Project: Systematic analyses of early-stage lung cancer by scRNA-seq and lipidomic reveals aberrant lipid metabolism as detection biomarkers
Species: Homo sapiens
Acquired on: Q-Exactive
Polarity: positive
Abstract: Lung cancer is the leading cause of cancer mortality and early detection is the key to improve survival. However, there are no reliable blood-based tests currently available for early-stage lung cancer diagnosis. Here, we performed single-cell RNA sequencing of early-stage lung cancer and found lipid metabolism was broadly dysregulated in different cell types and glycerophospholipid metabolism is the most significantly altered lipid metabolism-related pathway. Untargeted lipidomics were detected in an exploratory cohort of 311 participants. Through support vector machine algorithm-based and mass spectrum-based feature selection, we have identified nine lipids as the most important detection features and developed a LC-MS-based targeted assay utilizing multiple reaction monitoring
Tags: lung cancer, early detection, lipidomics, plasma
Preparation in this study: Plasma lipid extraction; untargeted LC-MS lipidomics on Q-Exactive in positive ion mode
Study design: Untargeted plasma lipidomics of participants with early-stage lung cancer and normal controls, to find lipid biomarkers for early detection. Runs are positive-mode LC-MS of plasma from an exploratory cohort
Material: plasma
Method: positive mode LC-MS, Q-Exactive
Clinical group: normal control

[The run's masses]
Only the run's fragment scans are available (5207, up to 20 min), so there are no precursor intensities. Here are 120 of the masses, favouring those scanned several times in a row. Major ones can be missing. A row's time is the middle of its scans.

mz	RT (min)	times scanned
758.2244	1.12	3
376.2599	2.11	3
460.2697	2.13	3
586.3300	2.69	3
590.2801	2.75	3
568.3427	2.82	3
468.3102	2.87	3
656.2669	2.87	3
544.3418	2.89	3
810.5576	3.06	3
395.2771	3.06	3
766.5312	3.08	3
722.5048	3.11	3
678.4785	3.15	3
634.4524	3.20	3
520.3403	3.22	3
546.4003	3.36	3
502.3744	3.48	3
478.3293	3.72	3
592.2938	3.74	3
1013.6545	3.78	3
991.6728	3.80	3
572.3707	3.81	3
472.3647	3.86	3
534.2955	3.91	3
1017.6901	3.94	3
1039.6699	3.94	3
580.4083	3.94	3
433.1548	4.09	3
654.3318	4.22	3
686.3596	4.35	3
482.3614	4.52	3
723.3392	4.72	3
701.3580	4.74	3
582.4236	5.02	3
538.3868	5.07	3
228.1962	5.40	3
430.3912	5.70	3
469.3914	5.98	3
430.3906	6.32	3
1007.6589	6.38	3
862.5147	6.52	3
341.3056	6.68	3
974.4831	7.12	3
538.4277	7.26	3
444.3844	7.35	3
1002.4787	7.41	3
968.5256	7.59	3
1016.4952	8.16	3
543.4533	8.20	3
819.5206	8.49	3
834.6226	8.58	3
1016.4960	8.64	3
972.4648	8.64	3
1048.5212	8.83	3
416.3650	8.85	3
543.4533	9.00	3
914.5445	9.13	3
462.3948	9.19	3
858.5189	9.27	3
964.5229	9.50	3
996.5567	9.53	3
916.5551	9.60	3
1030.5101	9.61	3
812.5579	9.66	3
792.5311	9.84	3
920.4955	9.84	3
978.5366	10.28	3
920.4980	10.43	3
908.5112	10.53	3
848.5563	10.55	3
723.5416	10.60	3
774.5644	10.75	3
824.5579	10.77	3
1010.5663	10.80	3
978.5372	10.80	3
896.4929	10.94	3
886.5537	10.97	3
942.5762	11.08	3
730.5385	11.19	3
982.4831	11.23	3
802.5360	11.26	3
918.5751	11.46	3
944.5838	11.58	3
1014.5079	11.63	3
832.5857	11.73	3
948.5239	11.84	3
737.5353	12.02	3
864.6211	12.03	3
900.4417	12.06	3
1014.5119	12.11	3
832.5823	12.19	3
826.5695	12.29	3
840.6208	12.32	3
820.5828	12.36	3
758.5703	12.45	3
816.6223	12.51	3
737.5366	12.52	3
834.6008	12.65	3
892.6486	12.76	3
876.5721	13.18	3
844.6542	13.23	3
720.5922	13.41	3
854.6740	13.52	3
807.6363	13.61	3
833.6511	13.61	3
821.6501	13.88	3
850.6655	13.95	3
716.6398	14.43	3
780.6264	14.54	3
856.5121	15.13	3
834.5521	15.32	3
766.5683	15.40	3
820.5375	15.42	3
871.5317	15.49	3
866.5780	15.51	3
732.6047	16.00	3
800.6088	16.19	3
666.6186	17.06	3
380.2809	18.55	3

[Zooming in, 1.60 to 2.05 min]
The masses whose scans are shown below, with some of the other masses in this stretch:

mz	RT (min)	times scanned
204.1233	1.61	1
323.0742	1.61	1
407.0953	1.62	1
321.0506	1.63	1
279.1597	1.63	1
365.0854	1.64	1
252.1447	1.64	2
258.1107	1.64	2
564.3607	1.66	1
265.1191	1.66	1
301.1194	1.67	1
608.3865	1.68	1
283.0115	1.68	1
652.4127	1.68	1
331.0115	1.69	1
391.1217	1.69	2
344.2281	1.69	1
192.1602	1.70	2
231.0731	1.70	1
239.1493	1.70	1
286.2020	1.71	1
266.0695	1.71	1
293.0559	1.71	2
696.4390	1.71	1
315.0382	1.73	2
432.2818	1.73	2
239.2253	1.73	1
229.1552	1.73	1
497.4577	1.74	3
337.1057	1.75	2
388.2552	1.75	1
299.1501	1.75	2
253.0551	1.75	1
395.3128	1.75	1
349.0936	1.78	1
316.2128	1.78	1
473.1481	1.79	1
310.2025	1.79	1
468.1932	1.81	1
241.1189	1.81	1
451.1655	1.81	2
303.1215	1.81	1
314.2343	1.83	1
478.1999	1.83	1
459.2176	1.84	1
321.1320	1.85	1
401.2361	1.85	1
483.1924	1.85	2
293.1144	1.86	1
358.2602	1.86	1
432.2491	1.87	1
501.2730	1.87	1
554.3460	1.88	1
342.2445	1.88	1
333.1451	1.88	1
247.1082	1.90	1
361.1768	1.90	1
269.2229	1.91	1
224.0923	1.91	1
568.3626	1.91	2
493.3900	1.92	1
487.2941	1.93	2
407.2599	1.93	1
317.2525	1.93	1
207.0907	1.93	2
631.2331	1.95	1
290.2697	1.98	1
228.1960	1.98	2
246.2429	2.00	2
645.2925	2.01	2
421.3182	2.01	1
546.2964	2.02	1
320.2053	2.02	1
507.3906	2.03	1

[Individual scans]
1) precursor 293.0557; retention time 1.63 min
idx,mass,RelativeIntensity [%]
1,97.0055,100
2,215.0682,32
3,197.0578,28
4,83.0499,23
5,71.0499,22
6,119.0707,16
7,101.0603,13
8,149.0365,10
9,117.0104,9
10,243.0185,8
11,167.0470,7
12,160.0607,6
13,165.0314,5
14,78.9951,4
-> Ion C7H19O8P2+, likely [M+H]+ of C7H18O8P2; structure open. Class: Organic phosphonic acids and derivatives.
Peaks:
- m/z 71.0499 C4H7O+
- m/z 83.0499 C5H7O+
- m/z 97.0055 CH6O3P+ loss of C6H13O5P
- m/z 101.0603 C5H9O2+
- m/z 119.0707 C5H11O3+ loss of C2H8O5P2
- m/z 149.0365 C5H10O3P+
- m/z 165.0314 C5H10O4P+
- m/z 167.0470 C5H12O4P+ loss of C2H7O4P
- m/z 197.0578 C6H14O5P+ loss of CH5O3P
- m/z 243.0185 C6H13O6P2+
Structure candidates for C7H18O8P2 [M+H]+, most likely first:
- CP(=O)(O)OCC(CO)(CO)COP(C)(=O)O 46%
- other 54%

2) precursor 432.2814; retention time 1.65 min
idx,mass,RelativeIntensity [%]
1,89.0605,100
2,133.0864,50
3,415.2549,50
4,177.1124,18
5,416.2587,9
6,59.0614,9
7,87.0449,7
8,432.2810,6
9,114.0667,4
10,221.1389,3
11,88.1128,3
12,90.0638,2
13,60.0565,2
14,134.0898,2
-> [M+NH4]+ of C18H38O10, probably Nonaethylene glycol, OCCOCCOCCOCCOCCOCCOCCOCCOCCO. Class: Organooxygen compounds.
Peaks:
- m/z 87.0449 C4H7O2+
- m/z 89.0605 C4H9O2+
- m/z 133.0864 C6H13O3+
- m/z 177.1124 C8H17O4+
- m/z 415.2549 C18H39O10+ loss of NH3
- m/z 432.2810 precursor
Structure candidates for C18H38O10 [M+NH4]+, most likely first:
- Nonaethylene glycol, OCCOCCOCCOCCOCCOCCOCCOCCOCCO 87%
- other 13%

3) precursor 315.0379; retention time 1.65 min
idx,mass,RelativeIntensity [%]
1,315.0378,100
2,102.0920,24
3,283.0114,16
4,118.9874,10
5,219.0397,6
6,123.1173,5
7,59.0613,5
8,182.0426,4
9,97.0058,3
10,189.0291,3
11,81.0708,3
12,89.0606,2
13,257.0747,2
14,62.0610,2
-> Elutes with scan 1, and together they fit one molecule, C7H18O8P2, as [M+H]+ there and [M+Na]+ here. The ion is then C7H18NaO8P2+.
Peaks:
- m/z 81.0708 C6H9+
- m/z 89.0606 C4H9O2+
- m/z 118.9874 CH5NaO3P+ loss of C6H13O5P
- m/z 189.0291 C5H11NaO4P+ loss of C2H7O4P
- m/z 219.0397 C6H13NaO5P+ loss of CH5O3P
- m/z 283.0114 C6H14NaO7P2+ loss of CH4O
- m/z 315.0378 precursor
Structure candidates for C7H18O8P2 [M+Na]+, most likely first:
- CP(=O)(O)OCC(CO)(CO)COP(C)(=O)O 30%
- other 70%

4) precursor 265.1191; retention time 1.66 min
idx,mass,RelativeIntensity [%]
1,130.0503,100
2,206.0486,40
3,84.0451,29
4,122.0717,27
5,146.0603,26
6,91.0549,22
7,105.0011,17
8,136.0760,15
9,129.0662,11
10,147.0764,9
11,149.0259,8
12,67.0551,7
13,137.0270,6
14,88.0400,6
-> Tentatively Phenylacetylglutamine, NC(=O)CCC(NC(=O)Cc1ccccc1)C(=O)O (C13H16N2O4, [M+H]+). Class: Carboxylic acids and derivatives.
Peaks:
- m/z 67.0551 C5H7+ loss of C8H10N2O4
- m/z 84.0451 C4H6NO+ loss of C9H11NO3
- m/z 88.0400 C3H6NO2+ loss of C10H11NO2
- m/z 91.0549 C7H7+ loss of C6H10N2O4
- m/z 129.0662 C5H9N2O2+ loss of C8H8O2
- m/z 130.0503 C5H8NO3+ loss of C8H9NO
- m/z 136.0760 C8H10NO+ loss of C5H7NO3
- m/z 146.0603 C9H8NO+ loss of C4H9NO3
- m/z 147.0764 C5H11N2O3+ loss of C8H6O
Structure candidates for C13H16N2O4 [M+H]+, most likely first:
- Phenylacetylglutamine, NC(=O)CCC(NC(=O)Cc1ccccc1)C(=O)O 54%
- other 46%

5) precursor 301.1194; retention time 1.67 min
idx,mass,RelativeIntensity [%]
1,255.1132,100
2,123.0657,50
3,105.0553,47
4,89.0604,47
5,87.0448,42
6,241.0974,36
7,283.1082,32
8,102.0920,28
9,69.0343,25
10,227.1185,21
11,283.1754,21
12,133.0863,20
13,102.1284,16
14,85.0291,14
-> Ion C16H17N2O4+, likely [M+H]+ of C16H16N2O4; structure open.
Peaks:
- m/z 69.0343 C4H5O+
- m/z 85.0291 C4H5O2+
- m/z 87.0448 C4H7O2+
- m/z 105.0553 C4H9O3+ loss of C12H8N2O
- m/z 123.0657 C4H11O4+ loss of C12H6N2
- m/z 227.1185 C14H15N2O+ loss of C2H2O3
- m/z 241.0974 C14H13N2O2+ loss of C2H4O2
- m/z 255.1132 C15H15N2O2+ loss of CH2O2
- m/z 283.1082 C16H15N2O3+ loss of H2O
Structure candidates for C16H16N2O4 [M+H]+, most likely first:
- C=CC1=C(C)C(=CC2=NC(=O)C(CCC(=O)O)=C2C)NC1=O 8%
- COc1cccc2c1[nH]c1c(CCC(=O)O)ncc(OC)c12 (in silico) 6%
- COc1ccc(-c2[nH]nc3oc(=O)c(CCO)c(C)c23)cc1 4%
- CCc1cc(=O)n(C)c2c1C(=O)C1=C(NC(O)C=C1C)C2=O 4%
- COc1cc(OC)c2[nH]c3c(CCC(=O)O)nccc3c2c1 (in silico) 3%
- other 75%

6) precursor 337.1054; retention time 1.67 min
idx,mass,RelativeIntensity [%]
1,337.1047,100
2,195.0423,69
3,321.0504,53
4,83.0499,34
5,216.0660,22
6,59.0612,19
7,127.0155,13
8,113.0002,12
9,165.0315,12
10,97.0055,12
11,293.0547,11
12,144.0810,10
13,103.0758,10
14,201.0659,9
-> Ion C15H22KO6+, likely [M+K]+ of C15H22O6; structure open. Another ion of the same compound would help confirm this.
Peaks:
- m/z 83.0499 C5H7O+
- m/z 97.0055 C3H6KO+
- m/z 103.0758 C5H11O2+
- m/z 113.0002 C3H6KO2+
- m/z 127.0155 C4H8KO2+
- m/z 165.0315 C7H10KO2+ loss of C8H12O4
- m/z 195.0423 C8H12KO3+ loss of C7H10O3
- m/z 337.1047 precursor

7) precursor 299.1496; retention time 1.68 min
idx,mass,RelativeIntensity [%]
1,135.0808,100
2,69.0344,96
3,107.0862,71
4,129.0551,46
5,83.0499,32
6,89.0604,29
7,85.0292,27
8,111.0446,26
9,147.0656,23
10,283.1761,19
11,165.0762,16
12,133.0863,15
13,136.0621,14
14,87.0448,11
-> Appears at about the same time as scan 6, and the two masses fit one molecule, C15H22O6, as [M+K]+ there and [M+H]+ here. The ion is then C15H23O6+.
Peaks:
- m/z 69.0344 C4H5O+
- m/z 83.0499 C5H7O+
- m/z 85.0292 C4H5O2+
- m/z 87.0448 C4H7O2+
- m/z 89.0604 C4H9O2+
- m/z 107.0862 C8H11+ loss of C7H12O6
- m/z 111.0446 C6H7O2+ loss of C9H16O4
- m/z 129.0551 C6H9O3+ loss of C9H14O3
- m/z 133.0863 C6H13O3+ loss of C9H10O3
- m/z 135.0808 C9H11O+ loss of C6H12O5
- m/z 147.0656 C6H11O4+ loss of C9H12O2
- m/z 165.0762 C6H13O5+ loss of C9H10O
Structure candidates for C15H22O6 [M+H]+, most likely first:
- Cc1ccc(C2OCC(O)C(C(O)C(O)CO)O2)cc1C 14%
- Cc1ccc(C2OC(CO)C(O)C(C(O)CO)O2)cc1C 11%
- Cc1ccc(C2OCC(O)C(C(O)C(O)CO)O2)c(C)c1 5%
- other 70%

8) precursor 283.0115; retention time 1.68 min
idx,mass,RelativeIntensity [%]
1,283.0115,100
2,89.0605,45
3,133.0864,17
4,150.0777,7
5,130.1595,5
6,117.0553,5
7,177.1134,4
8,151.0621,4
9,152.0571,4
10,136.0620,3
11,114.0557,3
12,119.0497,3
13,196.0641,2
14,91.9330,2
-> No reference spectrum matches. No formula scored well. Fragments with one fitting formula: 117.0553 C5H9O3+, 89.0605 C4H9O2+. Possible markers: 89.0605 (polyethylene glycol unit).

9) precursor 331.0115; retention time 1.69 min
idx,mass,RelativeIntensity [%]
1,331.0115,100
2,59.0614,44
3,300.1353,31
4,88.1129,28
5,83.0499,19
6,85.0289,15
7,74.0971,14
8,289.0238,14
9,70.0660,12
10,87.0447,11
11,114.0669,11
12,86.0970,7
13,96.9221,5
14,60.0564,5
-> Appears at about the same time as scan 1, and the two masses fit one molecule, C7H18O8P2, as [M+H]+ there and [M+K]+ here. Going by this scan only: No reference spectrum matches. No formula scored well. Fragments with one fitting formula: 88.1129 C5H14N+, 87.0447 C4H7O2+, 86.0970 C5H12N+, 85.0289 C4H5O2+, 74.0971 C4H12N+, 70.0660 C4H8N+, 59.0614 C2H7N2+. Possible markers: 86.0970 (leucine or isoleucine immonium), 70.0660 (proline immonium).

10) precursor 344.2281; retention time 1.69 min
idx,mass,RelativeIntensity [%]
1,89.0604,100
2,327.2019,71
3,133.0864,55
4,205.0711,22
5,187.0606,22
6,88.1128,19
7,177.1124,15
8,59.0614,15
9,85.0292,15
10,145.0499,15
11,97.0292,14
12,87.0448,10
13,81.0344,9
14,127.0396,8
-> [M+NH4]+ of C14H30O8, probably heptaethylene glycol, OCCOCCOCCOCCOCCOCCOCCO. Class: Organooxygen compounds.
Peaks:
- m/z 81.0344 C5H5O+
- m/z 85.0292 C4H5O2+
- m/z 87.0448 C4H7O2+
- m/z 89.0604 C4H9O2+
- m/z 97.0292 C5H5O2+
- m/z 127.0396 C6H7O3+
- m/z 133.0864 C6H13O3+
- m/z 145.0499 C6H9O4+
- m/z 177.1124 C8H17O4+
- m/z 187.0606 C8H11O5+
- m/z 327.2019 C14H31O8+ loss of NH3
Structure candidates for C14H30O8 [M+NH4]+, most likely first:
- heptaethylene glycol, OCCOCCOCCOCCOCCOCCOCCO 88%
- other 12%

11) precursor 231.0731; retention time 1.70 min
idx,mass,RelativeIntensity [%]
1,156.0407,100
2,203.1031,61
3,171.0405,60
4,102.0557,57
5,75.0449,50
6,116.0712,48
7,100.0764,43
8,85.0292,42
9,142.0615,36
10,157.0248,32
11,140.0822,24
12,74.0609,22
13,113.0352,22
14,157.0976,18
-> Ion C7H11N4O5+, likely [M+H]+ of C7H10N4O5; structure open.
Peaks:
- m/z 74.0609 C3H8NO+ loss of C4H3N3O4
- m/z 75.0449 C3H7O2+ loss of C4H4N4O3
- m/z 85.0292 C4H5O2+ loss of C3H6N4O3
- m/z 100.0764 C5H10NO+ loss of C2HN3O4
- m/z 102.0557 C4H8NO2+ loss of C3H3N3O3
- m/z 113.0352 C4H5N2O2+ loss of C3H6N2O3
- m/z 116.0712 C5H10NO2+ loss of C2HN3O3
- m/z 140.0822 C6H10N3O+ loss of CHNO4
- m/z 142.0615 C5H8N3O2+ loss of C2H3NO3
- m/z 156.0407 C5H6N3O3+ loss of C2H5NO2
- m/z 157.0248 C5H5N2O4+ loss of C2H6N2O
- m/z 171.0405 C6H7N2O4+ loss of CH4N2O
Structure candidates for C7H10N4O5 [M+H]+, most likely first:
- 4,5-dimethoxy-7,9-dihydro-3H-purine-2,6,8-trione, COC12NC(=O)NC(=O)C1(OC)NC(=O)N2 36%
- other 64%

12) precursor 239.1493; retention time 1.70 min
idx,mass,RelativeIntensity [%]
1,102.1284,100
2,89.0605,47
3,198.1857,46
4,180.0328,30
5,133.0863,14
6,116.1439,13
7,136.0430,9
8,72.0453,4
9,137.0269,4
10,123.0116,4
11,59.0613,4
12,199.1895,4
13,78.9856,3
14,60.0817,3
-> Composition C10H23O6+; not identified further. Some main peaks are unassigned, so the spectrum may be mixed.

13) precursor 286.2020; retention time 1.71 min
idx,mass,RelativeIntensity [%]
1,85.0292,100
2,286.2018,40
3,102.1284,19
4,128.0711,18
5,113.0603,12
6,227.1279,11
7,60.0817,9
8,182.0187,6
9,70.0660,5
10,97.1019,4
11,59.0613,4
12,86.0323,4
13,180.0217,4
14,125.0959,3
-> acylcarnitine; CAR 8:1; C15H27NO4; [M+H]+. The chain is known only by its carbons and double bonds.
Peaks:
- m/z 60.0817 C3H10N+
- m/z 70.0660 C4H8N+
- m/z 85.0292 C4H5O2+
- m/z 97.1019 C7H13+ loss of C8H15NO4
- m/z 102.1284 C6H16N+ loss of C9H12O4
- m/z 113.0603 C6H9O2+ loss of C9H19NO2
- m/z 128.0711 C6H10NO2+ loss of C9H18O2
- m/z 227.1279 C12H19O4+ loss of C3H9N
- m/z 286.2018 precursor

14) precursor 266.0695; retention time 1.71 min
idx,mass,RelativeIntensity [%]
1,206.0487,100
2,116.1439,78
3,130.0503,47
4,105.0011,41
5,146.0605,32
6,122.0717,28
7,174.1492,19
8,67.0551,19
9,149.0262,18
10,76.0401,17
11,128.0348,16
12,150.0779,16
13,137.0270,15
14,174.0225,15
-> Ion C9H16NO6S+, likely [M+H]+ of C9H15NO6S; structure open.
Peaks:
- m/z 67.0551 C5H7+ loss of C4H9NO6S
- m/z 76.0401 C2H6NO2+ loss of C7H10O4S
- m/z 105.0011 C3H5O2S+ loss of C6H11NO4
- m/z 128.0348 C5H6NO3+ loss of C4H10O3S
- m/z 130.0503 C5H8NO3+ loss of C4H8O3S
- m/z 137.0270 C4H9O3S+ loss of C5H7NO3
- m/z 146.0605 C9H8NO+
- m/z 150.0779 C5H12NO4+ loss of C4H4O2S
- m/z 174.0225 C6H8NO3S+ loss of C3H8O3
- m/z 206.0487 C7H12NO4S+ loss of C2H4O2

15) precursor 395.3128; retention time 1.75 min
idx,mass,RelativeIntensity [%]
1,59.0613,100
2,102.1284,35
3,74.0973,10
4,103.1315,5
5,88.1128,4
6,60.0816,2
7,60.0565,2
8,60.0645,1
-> Composition C19H43N2O6+; not identified further. Another ion of the same compound would help confirm this.
Peaks:
- m/z 59.0613 C2H7N2+
- m/z 74.0973 C4H12N+
- m/z 102.1284 C6H16N+

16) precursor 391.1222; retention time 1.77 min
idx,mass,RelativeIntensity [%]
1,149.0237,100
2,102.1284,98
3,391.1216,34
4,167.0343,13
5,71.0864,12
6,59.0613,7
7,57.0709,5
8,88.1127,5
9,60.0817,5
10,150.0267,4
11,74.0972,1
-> Ion C14H24NaO11+, likely [M+Na]+ of C14H24O11; structure open. Another ion of the same compound would help confirm this.
Peaks:
- m/z 57.0709 C4H9+
- m/z 71.0864 C5H11+
- m/z 149.0237 C8H5O3+
- m/z 167.0343 C8H7O4+
- m/z 391.1216 precursor

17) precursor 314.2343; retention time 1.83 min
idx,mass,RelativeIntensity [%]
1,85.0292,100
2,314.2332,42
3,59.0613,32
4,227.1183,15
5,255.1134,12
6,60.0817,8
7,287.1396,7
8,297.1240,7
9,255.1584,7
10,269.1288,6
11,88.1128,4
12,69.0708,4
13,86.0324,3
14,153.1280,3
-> Level 3: CAR 10:1 | C17H31NO4 | [M+H]+.
Peaks:
- m/z 60.0817 C3H10N+
- m/z 85.0292 C4H5O2+
- m/z 88.1128 C5H14N+
- m/z 314.2332 precursor

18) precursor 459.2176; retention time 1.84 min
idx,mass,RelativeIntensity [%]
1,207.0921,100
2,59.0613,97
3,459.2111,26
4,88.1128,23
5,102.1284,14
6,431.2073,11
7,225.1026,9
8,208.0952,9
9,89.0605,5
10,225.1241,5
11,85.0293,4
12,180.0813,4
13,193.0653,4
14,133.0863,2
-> Ion C25H27N6O3+, likely [M+H]+ of C25H26N6O3; structure open. This scan alone may not settle the call.
Peaks:
- m/z 59.0613 C2H7N2+
- m/z 85.0293 C4H5O2+
- m/z 88.1128 C5H14N+
- m/z 102.1284 C6H16N+
- m/z 180.0813 C13H10N+
- m/z 207.0921 C14H11N2+
- m/z 225.1026 C14H13N2O+
- m/z 225.1241 C11H17N2O3+
Structure candidates for C25H26N6O3 [M+H]+, most likely first:
- CCCCc1nc(C)c(CC(=O)O)c(=O)n1Cc1ccc(-c2ccccc2-c2nn[nH]n2)cc1 38%
- other 62%

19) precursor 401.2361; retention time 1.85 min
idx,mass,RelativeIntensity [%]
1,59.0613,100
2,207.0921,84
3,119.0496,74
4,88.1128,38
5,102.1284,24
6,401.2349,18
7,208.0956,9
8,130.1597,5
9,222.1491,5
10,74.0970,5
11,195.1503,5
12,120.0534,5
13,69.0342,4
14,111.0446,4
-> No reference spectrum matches. No formula scored well. Fragments with one fitting formula: 130.1597 C8H20N+, 102.1284 C6H16N+, 88.1128 C5H14N+, 59.0613 C2H7N2+.

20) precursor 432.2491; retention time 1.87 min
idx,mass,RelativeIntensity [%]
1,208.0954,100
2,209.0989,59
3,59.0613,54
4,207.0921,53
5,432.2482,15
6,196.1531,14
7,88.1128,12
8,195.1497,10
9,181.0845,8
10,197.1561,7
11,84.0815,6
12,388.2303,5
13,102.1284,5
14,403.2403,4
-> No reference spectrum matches. Ranked ion formulas (unconfirmed): C23H34N3O5+, score 0.17. Fragments with one fitting formula: 88.1128 C5H14N+, 84.0815 C5H10N+, 59.0613 C2H7N2+.

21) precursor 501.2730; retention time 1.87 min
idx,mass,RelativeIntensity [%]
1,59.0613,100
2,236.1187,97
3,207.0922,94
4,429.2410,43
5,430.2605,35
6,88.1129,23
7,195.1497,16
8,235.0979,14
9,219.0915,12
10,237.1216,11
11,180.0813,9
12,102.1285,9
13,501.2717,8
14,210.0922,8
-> Ion C27H33N8O2+, likely [M+H]+ of C27H32N8O2; structure open.
Peaks:
- m/z 59.0613 C2H7N2+
- m/z 88.1129 C5H14N+
- m/z 102.1285 C6H16N+
- m/z 180.0813 C13H10N+
- m/z 195.1497 C11H19N2O+
- m/z 207.0922 C14H11N2+
- m/z 210.0922 C14H12NO+
- m/z 219.0915 C15H11N2+
- m/z 235.0979 C14H11N4+
- m/z 236.1187 C15H14N3+
- m/z 429.2410 C25H29N6O+ loss of C2H4N2O
- m/z 430.2605 C26H32N5O+ loss of CHN3O
- m/z 501.2717 precursor

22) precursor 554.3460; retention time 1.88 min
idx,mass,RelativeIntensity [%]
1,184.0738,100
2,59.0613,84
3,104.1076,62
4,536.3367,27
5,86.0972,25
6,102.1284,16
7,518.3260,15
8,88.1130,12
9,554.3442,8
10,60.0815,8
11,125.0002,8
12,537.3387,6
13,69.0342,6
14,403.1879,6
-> Tentatively the lipid PC 18:0;O (C26H52NO9P, [M+H]+).
Peaks:
- m/z 60.0815 C3H10N+
- m/z 69.0342 C4H5O+
- m/z 86.0972 C5H12N+
- m/z 88.1130 C5H14N+
- m/z 102.1284 C6H16N+
- m/z 104.1076 C5H14NO+
- m/z 125.0002 C2H6O4P+
- m/z 518.3260 C26H49NO7P+ loss of 2 H2O
- m/z 536.3367 C26H51NO8P+ loss of H2O
- m/z 554.3442 precursor

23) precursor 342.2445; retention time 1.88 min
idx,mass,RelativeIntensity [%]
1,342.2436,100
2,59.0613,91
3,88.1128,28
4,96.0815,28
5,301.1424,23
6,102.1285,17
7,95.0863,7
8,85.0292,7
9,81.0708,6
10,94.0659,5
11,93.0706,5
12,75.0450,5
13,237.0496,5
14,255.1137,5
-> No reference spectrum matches. No formula scored well. Fragments with one fitting formula: 102.1285 C6H16N+, 96.0815 C6H10N+, 95.0863 C7H11+, 94.0659 C6H8N+, 93.0706 C7H9+, 88.1128 C5H14N+, 85.0292 C4H5O2+, 81.0708 C6H9+, 75.0450 C3H7O2+, 59.0613 C2H7N2+.

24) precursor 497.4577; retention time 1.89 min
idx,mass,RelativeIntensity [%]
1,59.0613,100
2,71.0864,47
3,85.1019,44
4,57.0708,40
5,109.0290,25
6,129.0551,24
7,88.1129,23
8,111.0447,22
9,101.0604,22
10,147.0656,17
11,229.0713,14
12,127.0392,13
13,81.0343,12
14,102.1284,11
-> Composition C31H61O4+; not identified further. Class: Fatty Acyls. This scan alone may not settle the call.
Peaks:
- m/z 57.0708 C4H9+
- m/z 71.0864 C5H11+
- m/z 81.0343 C5H5O+
- m/z 85.1019 C6H13+
- m/z 101.0604 C5H9O2+
- m/z 109.0290 C6H5O2+
- m/z 111.0447 C6H7O2+
- m/z 127.0392 C6H7O3+
- m/z 129.0551 C6H9O3+
- m/z 147.0656 C6H11O4+

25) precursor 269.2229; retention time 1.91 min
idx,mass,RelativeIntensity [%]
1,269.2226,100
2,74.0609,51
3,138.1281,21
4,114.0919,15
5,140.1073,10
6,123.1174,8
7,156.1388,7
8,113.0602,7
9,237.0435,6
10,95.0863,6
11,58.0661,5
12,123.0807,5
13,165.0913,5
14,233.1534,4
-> Composition C15H29N2O2+; not identified further. Another ion of the same compound would help confirm this.
Peaks:
- m/z 58.0661 C3H8N+
- m/z 74.0609 C3H8NO+ loss of C12H21NO
- m/z 95.0863 C7H11+ loss of C8H18N2O2
- m/z 113.0602 C6H9O2+ loss of C9H20N2
- m/z 114.0919 C6H12NO+ loss of C9H17NO
- m/z 123.0807 C8H11O+ loss of C7H18N2O
- m/z 123.1174 C9H15+ loss of C6H14N2O2
- m/z 138.1281 C9H16N+ loss of C6H13NO2
- m/z 140.1073 C8H14NO+ loss of C7H15NO
- m/z 156.1388 C9H18NO+ loss of C6H11NO
- m/z 269.2226 precursor

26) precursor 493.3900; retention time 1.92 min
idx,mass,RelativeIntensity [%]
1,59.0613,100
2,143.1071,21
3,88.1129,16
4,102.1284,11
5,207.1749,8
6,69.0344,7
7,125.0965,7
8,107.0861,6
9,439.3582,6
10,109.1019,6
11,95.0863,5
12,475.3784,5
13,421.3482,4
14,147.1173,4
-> Composition C30H53O5+; not identified further. This scan alone may not settle the call. Some main peaks are unassigned, so the spectrum may be mixed.

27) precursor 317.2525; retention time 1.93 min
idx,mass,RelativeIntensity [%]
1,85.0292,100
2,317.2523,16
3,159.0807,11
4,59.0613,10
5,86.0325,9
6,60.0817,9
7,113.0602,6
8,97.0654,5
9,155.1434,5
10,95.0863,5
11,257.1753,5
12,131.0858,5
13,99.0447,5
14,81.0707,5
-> Tentative composition C17H34NO4+. What was isolated is the M+1 isotope of that ion.

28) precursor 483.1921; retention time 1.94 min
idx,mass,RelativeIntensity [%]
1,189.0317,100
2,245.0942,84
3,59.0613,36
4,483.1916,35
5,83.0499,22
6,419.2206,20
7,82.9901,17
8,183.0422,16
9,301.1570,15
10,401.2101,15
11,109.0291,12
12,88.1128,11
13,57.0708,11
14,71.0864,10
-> Likely metal adduct ion.

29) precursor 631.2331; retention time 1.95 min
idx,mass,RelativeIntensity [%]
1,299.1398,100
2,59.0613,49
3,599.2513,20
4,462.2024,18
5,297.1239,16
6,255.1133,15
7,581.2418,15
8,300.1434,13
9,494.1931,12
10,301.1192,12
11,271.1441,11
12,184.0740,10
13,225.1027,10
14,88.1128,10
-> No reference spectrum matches. No formula scored well. Fragments with one fitting formula: 88.1128 C5H14N+, 59.0613 C2H7N2+.

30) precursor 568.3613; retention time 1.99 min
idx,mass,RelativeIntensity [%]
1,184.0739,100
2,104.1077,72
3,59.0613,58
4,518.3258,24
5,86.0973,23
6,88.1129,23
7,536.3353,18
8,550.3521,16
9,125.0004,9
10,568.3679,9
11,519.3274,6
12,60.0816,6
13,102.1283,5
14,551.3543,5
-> Ion C27H55NO9P+, likely [M+H]+ of C27H54NO9P; structure open. Class: Glycerophospholipids.
Peaks:
- m/z 60.0816 C3H10N+
- m/z 86.0973 C5H12N+
- m/z 88.1129 C5H14N+
- m/z 102.1283 C6H16N+
- m/z 104.1077 C5H14NO+
- m/z 125.0004 C2H6O4P+
- m/z 518.3258 C26H49NO7P+
- m/z 536.3353 C26H51NO8P+ loss of CH4O
- m/z 550.3521 C27H53NO8P+ loss of H2O
- m/z 568.3679 precursor
Structure candidates for C27H54NO9P [M+H]+, most likely first:
- COC(=O)CCCCCCCCCCCCCCCCC(=O)OCC(O)COP(=O)([O-])OCC[N+](C)(C)C (in silico) 14%
- other 86%

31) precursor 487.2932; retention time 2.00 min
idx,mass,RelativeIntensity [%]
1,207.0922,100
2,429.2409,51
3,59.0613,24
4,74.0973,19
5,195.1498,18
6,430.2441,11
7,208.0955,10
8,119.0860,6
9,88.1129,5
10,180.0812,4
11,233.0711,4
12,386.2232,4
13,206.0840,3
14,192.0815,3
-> Tentative composition C27H35N8O+.
Peaks:
- m/z 59.0613 C2H7N2+
- m/z 74.0973 C4H12N+
- m/z 88.1129 C5H14N+
- m/z 119.0860 C9H11+
- m/z 180.0812 C13H10N+
- m/z 195.1498 C11H19N2O+
- m/z 207.0922 C14H11N2+
- m/z 429.2409 C25H29N6O+ loss of C2H6N2

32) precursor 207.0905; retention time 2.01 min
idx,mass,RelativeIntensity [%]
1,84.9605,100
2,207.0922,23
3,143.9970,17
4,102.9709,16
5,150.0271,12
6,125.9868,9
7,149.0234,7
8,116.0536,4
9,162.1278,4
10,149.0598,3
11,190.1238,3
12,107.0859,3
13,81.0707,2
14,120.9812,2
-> Probably not a sample metabolite as such: calcium adduct ion, CaC8H18NONa+.

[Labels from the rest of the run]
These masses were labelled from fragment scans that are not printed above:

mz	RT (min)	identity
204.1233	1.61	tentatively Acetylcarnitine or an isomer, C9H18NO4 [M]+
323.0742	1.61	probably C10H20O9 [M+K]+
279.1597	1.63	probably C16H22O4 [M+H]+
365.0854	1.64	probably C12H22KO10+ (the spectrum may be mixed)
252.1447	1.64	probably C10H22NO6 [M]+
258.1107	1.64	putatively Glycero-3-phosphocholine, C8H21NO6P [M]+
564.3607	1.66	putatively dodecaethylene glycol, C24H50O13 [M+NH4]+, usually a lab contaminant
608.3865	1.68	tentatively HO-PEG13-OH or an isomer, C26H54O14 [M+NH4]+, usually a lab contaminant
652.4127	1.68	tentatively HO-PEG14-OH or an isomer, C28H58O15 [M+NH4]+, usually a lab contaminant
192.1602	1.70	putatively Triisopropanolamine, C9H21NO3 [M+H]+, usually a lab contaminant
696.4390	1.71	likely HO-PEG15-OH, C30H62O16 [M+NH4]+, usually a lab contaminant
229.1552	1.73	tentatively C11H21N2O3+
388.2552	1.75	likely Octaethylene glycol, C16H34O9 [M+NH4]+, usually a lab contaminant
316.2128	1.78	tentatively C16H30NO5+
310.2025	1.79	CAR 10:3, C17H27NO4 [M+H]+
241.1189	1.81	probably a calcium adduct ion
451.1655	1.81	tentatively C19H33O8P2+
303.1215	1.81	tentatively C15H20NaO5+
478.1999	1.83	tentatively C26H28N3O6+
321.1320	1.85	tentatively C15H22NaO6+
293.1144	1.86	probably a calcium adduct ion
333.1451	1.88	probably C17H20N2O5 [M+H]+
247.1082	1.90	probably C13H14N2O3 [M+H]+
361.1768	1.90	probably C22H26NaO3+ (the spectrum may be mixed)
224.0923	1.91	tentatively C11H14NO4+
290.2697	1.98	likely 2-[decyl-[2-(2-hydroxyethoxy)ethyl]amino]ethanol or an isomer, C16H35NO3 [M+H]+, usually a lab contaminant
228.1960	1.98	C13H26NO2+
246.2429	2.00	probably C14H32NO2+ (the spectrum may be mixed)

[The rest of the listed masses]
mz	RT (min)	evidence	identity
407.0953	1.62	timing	probably [M+K]+ of the molecule that gives 391.1217 (C14H24O11)
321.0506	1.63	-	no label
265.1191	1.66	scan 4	tentatively Phenylacetylglutamine, C13H16N2O4 [M+H]+
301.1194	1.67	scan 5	probably C16H16N2O4 [M+H]+
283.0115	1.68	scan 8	no label
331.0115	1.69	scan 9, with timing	probably [M+K]+ of the molecule that gives 293.0559 (C7H18O8P2)
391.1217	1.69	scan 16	probably C14H24O11 [M+Na]+
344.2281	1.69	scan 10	likely heptaethylene glycol, C14H30O8 [M+NH4]+, usually a lab contaminant
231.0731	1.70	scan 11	probably C7H10N4O5 [M+H]+
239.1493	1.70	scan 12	probably C10H23O6+ (the spectrum may be mixed)
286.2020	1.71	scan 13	CAR 8:1, C15H27NO4 [M+H]+
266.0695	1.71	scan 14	probably C9H15NO6S [M+H]+
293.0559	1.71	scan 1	probably C7H18O8P2 [M+H]+
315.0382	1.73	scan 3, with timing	probably [M+Na]+ of the molecule that gives 293.0559 (C7H18O8P2)
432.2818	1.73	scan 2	likely Nonaethylene glycol, C18H38O10 [M+NH4]+, usually a lab contaminant
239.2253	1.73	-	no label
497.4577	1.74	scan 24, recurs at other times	probably C31H61O4+ (perhaps background, or a peak's tail)
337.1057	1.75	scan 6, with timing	probably [M+K]+ of the molecule that gives 299.1501 (C15H22O6)
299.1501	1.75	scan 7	probably C15H22O6 [M+H]+
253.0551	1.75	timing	probably [M+Na]+ of the molecule that gives 231.0731 (C7H10N4O5)
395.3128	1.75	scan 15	probably C19H43N2O6+
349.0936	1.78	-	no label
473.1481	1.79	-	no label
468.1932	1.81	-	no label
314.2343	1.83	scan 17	CAR 10:1, C17H31NO4 [M+H]+
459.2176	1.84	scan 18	probably C25H26N6O3 [M+H]+
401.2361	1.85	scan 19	no label
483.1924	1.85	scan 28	probably a metal adduct ion
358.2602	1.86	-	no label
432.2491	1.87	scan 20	no label
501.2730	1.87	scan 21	probably C27H32N8O2 [M+H]+
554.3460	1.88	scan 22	tentatively PC 18:0;O, C26H52NO9P [M+H]+
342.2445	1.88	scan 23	no label
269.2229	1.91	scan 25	probably C15H29N2O2+
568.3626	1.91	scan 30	probably C27H54NO9P [M+H]+
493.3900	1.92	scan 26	probably C30H53O5+ (the spectrum may be mixed)
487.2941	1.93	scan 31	tentatively C27H35N8O+
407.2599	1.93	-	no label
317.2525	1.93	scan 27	perhaps an isotope peak of C17H34NO4+
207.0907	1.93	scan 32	probably a calcium adduct ion
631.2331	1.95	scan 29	no label
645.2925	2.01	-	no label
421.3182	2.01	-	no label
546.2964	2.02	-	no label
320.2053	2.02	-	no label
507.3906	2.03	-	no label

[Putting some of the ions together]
- At 1.69 min, 2 masses probably come from one molecule, C14H24O11: 391.1217 [M+Na]+ and 407.0953 [M+K]+.
- At 1.70 min, 2 masses probably come from one molecule, C7H10N4O5: 231.0731 [M+H]+ and 253.0551 [M+Na]+.
- At 1.71 min, 3 masses probably come from one molecule, C7H18O8P2: 293.0559 [M+H]+, 315.0382 [M+Na]+ and 331.0115 [M+K]+.
- At 1.75 min, 2 masses probably come from one molecule, C15H22O6: 299.1501 [M+H]+ and 337.1057 [M+K]+.